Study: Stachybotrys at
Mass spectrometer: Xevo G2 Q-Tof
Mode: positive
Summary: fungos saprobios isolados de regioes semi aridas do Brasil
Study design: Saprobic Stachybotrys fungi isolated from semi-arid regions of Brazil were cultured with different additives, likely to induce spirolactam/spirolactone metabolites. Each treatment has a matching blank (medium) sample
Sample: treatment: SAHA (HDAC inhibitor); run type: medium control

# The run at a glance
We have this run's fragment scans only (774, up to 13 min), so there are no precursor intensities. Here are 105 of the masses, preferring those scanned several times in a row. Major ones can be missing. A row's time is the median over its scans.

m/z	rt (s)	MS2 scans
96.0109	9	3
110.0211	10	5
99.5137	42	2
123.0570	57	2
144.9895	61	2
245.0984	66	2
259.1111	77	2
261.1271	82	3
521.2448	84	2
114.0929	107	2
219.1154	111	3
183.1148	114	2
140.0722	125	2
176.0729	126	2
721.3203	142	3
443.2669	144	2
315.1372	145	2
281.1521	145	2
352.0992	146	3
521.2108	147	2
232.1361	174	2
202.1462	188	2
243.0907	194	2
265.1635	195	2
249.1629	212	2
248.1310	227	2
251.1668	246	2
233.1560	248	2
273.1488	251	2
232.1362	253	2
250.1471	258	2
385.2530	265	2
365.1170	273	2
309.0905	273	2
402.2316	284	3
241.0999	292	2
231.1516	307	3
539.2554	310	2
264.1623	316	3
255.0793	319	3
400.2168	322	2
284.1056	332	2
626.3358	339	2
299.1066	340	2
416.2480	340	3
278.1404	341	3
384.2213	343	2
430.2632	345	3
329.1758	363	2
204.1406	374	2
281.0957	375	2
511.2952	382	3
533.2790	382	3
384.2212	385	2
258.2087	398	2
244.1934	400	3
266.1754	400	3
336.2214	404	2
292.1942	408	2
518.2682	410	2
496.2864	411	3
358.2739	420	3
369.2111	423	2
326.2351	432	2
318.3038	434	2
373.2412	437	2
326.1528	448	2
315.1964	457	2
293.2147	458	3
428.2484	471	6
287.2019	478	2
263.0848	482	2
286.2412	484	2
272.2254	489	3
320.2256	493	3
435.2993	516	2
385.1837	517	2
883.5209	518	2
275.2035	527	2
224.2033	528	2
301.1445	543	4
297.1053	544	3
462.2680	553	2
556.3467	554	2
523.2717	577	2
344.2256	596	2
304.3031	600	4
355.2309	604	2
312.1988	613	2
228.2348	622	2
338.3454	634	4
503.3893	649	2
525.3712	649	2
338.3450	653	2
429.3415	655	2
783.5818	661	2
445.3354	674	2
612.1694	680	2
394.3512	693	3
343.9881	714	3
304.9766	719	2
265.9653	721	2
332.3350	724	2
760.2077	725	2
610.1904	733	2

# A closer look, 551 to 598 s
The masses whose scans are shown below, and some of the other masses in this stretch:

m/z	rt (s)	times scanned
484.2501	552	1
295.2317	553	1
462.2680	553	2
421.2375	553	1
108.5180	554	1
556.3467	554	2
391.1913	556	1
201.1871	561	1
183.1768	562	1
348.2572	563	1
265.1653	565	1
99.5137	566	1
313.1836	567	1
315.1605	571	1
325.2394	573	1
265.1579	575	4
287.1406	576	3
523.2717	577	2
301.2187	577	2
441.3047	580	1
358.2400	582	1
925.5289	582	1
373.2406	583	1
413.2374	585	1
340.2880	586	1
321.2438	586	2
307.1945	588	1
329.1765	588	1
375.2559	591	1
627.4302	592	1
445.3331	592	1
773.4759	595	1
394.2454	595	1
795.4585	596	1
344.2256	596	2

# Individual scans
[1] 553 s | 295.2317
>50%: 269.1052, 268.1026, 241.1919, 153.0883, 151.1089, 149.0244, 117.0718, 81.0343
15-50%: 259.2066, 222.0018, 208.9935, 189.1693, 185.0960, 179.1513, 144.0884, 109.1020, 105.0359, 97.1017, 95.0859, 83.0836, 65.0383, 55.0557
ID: Best ion formula, uncertain: C18H31O3+. A better scan would help confirm this. Much of the strong signal is not assigned to this ion.

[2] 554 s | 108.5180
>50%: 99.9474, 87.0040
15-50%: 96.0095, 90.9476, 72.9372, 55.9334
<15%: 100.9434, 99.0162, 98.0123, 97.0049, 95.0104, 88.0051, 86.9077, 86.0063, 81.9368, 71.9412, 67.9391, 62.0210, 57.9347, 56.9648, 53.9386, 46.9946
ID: Likely inorganic or metal-containing ion.

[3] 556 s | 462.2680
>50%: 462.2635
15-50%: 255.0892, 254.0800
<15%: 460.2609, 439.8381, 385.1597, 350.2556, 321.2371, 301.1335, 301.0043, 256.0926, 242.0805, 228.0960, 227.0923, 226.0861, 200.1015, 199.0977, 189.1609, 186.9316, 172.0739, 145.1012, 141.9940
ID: Best ion formula, uncertain: C29H36NO4+.
Annotated peaks: 145.1012 C11H13+; 199.0977 C13H13NO+•; 226.0861 C14H12NO2+; 242.0805 C14H12NO3+; 254.0800 C15H12NO3+; 255.0892 C15H13NO3+•
Possible structures for C29H35NO4 [M+H]+ (probability): CC1CCC2C(C)(C)C(O)CCC2(C)C12Cc1c(O)cc3c(c1O2)CN(c1ccccc1)C3=O (in silico) (12%); other (88%)

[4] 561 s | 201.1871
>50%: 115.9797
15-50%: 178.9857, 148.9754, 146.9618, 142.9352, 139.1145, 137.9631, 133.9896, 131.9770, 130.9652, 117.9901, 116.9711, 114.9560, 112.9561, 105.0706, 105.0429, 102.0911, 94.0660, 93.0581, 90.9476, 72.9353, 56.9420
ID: Best ion formula, uncertain: C12H25O2+. Much of the strong signal is not assigned to this ion.

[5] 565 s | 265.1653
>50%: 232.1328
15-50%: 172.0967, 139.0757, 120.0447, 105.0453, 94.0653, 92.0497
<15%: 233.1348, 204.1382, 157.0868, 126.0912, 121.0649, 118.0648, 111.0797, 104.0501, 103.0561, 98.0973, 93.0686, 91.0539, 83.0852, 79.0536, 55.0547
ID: Small ions: 118.0648 C8H8N+, 98.0973 C6H12N+, 94.0653 C6H8N+, 92.0497 C6H6N+, 91.0539 C7H7+, 83.0852 C6H11+, 55.0547 C4H7+.

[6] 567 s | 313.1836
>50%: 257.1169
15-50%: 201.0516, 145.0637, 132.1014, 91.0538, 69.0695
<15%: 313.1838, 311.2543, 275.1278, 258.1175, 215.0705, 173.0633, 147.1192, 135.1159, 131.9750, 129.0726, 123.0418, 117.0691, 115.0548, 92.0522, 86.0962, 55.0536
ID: Precursor loses C4H8 to 257.1169. Small ions: 135.1159 C10H15+, 91.0538 C7H7+, 86.0962 C5H12N+, 69.0695 C5H9+, 55.0536 C4H7+.

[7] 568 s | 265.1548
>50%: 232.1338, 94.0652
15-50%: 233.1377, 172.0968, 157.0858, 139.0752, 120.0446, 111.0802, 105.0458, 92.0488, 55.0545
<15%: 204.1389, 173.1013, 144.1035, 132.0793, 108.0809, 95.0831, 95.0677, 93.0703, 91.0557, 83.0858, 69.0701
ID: Small ions: 108.0809 C7H10N+, 94.0652 C6H8N+, 93.0703 C7H9+, 92.0488 C6H6N+, 83.0858 C6H11+, 69.0701 C5H9+, 55.0545 C4H7+.

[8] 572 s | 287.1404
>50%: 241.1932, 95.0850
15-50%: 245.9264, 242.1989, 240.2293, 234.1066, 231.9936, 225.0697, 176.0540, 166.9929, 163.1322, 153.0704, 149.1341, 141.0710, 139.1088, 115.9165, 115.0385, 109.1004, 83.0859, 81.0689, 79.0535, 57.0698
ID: The ion is C14H20N2NaO3+. This ion alone may not settle the call.

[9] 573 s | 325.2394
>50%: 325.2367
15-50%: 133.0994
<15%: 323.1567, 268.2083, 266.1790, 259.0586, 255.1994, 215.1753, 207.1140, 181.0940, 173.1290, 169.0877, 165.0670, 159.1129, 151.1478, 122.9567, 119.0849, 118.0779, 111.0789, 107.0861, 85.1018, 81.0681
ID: Best ion formula, uncertain: C19H33O4+. The call may need more than this one scan.

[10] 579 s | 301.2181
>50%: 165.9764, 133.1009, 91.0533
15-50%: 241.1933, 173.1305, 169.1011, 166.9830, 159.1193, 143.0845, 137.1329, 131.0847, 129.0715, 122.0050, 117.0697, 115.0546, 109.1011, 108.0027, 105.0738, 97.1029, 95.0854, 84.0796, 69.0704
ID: Precursor loses C2H4O2 to 241.1933. Small ions: 169.1011 C13H13+, 137.1329 C10H17+, 133.1009 C10H13+, 117.0697 C9H9+, 115.0546 C9H7+, 109.1011 C8H13+, 95.0854 C7H11+, 91.0533 C7H7+, 84.0796 C5H10N+, 69.0704 C5H9+.

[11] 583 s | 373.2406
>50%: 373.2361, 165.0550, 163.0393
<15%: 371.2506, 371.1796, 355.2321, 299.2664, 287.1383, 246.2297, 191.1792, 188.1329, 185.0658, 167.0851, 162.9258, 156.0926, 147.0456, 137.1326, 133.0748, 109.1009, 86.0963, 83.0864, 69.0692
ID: Likely formula C23H32O4 ([M+H]+, ion C23H33O4+).
Annotated peaks: 69.0692 C5H9+; 83.0864 C6H11+; 109.1009 C8H13+; 137.1326 C10H17+; 163.0393 C9H7O3+; 165.0550 C9H9O3+; 167.0851 C13H11+; 191.1792 C14H23+; 373.2361 C23H33O4+ precursor

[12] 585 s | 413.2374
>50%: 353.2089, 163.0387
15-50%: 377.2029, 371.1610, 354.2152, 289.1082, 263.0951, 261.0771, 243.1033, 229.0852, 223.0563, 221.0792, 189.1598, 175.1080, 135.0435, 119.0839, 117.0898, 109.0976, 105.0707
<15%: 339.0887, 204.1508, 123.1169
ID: Best ion formula, uncertain: C25H33O5+.

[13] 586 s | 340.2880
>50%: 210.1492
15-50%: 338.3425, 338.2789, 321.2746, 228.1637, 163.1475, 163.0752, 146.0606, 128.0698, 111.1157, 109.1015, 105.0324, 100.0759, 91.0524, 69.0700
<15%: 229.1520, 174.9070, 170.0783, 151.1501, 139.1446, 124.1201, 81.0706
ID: The ion is C20H38NO3+.
Annotated peaks: 69.0700 C5H9+; 81.0706 C6H9+; 100.0759 C5H10NO+; 105.0324 C7H5O+; 109.1015 C8H13+; 111.1157 C8H15+; 128.0698 C6H10NO2+; 163.0752 C10H11O2+; 163.1475 C12H19+; 210.1492 C12H20NO2+

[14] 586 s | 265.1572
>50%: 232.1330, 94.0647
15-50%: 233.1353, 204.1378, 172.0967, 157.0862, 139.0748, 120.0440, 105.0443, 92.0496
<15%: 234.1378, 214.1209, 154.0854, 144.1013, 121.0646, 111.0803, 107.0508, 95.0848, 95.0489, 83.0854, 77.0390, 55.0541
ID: Tentative: Vorinostat (C14H20N2O3, [M+H]+), O=C(CCCCCCC(O)=NO)Nc1ccccc1, or a close isomer.
Annotated peaks: 55.0541 C4H7+; 83.0854 C6H11+; 92.0496 C6H6N+; 94.0647 C6H8N+; 95.0489 C6H7O+; 95.0848 C7H11+; 111.0803 C7H11O+; 120.0440 C7H6NO+; 121.0646 C8H9O+; 139.0748 C8H11O2+; 144.1013 C7H14NO2+; 154.0854 C8H12NO2+; 157.0862 C8H13O3+; 172.0967 C8H14NO3+; 204.1378 C13H18NO+

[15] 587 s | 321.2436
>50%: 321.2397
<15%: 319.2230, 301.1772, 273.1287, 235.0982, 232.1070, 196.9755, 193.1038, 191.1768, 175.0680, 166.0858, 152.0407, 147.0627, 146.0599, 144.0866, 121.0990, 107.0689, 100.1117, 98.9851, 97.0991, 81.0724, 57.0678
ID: The ion is C18H34NaO3+. This ion alone may not settle the call.

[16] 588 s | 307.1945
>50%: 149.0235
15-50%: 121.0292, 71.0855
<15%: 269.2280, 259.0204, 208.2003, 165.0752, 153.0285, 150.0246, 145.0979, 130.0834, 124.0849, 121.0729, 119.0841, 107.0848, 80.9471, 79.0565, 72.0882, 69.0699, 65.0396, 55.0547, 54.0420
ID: Likely formula C18H26O4 ([M+H]+, ion C18H27O4+).
Annotated peaks: 71.0855 C5H11+; 121.0292 C7H5O2+; 149.0235 C8H5O3+
Possible structures for C18H26O4 [M+H]+ (probability): Dipentyl phthalate, CCCCCOC(=O)c1ccccc1C(=O)OCCCCC (29%); other (71%)

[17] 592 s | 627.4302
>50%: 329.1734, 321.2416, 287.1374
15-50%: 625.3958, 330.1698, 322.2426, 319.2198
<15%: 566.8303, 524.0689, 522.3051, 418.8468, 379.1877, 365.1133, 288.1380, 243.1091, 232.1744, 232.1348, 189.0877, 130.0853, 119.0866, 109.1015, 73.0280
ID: Small ions: 109.1015 C8H13+, 73.0280 C3H5O2+.

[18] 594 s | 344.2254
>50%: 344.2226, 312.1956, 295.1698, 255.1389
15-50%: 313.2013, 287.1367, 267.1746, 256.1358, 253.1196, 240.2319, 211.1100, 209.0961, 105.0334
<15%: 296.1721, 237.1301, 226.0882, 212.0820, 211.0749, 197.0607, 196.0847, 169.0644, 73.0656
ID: Likely formula C21H29NO3 ([M+H]+, ion C21H30NO3+).
Annotated peaks: 73.0656 C4H9O+; 105.0334 C7H5O+; 169.0644 C12H9O+; 211.1100 C15H15O+; 212.0820 C14H12O2+•; 255.1389 C17H19O2+; 267.1746 C19H23O+; 295.1698 C20H23O2+; 312.1956 C20H26NO2+; 344.2226 C21H30NO3+ precursor

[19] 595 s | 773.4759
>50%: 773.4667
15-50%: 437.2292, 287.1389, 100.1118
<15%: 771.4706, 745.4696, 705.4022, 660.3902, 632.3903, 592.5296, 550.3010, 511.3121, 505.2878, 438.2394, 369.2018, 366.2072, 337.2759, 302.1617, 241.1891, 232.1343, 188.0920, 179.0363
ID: Precursor loses CO to 745.4696, C5H8 to 705.4022. Small ions: 100.1118 C6H14N+.

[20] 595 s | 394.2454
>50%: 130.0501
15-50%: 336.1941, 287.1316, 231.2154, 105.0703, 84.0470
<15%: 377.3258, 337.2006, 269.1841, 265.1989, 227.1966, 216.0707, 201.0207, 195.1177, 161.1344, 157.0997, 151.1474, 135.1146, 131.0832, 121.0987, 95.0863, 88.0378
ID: Precursor loses C5H7NO3 to 265.1989. Small ions: 151.1474 C11H19+, 130.0501 C5H8NO3+, 105.0703 C8H9+, 95.0863 C7H11+.

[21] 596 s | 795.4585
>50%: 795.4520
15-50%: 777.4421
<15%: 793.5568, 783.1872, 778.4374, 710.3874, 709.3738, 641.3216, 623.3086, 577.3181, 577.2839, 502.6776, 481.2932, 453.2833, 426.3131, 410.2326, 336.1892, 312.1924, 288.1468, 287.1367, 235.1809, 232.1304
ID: Precursor loses H2O to 777.4421.

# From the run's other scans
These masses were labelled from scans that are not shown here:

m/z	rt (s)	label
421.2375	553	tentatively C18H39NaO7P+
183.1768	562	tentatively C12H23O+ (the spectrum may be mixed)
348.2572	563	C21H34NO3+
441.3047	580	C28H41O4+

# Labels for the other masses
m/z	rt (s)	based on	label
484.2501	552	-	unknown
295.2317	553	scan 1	tentatively C18H31O3+ (the spectrum may be mixed)
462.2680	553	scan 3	tentatively C29H36NO4+
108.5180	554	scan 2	probably an inorganic or metal-containing ion
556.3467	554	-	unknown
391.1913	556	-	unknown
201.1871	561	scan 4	tentatively C12H25O2+ (the spectrum may be mixed)
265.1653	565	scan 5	unknown
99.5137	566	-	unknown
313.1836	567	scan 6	unknown
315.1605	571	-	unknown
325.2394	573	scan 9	tentatively C19H33O4+
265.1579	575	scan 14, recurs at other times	tentatively Vorinostat or an isomer, C14H20N2O3 [M+H]+ (perhaps background, or a peak's tail)
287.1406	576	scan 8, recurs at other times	probably C14H20N2NaO3+ (perhaps background, or a peak's tail)
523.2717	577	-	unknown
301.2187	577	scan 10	unknown
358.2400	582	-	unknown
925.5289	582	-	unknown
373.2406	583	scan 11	probably C23H32O4 [M+H]+
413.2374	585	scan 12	tentatively C25H33O5+
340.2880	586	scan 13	C20H38NO3+
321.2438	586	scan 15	probably C18H34NaO3+
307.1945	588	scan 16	probably C18H26O4 [M+H]+
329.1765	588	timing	probably [M+Na]+ of the molecule that gives 307.1945 (C18H26O4)
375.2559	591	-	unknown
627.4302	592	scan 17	unknown
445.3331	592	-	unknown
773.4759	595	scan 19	unknown
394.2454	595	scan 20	unknown
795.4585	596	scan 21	unknown
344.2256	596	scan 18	probably C21H29NO3 [M+H]+

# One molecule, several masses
- At 588 s, 2 masses probably come from one molecule, C18H26O4: 307.1945 [M+H]+ and 329.1765 [M+Na]+.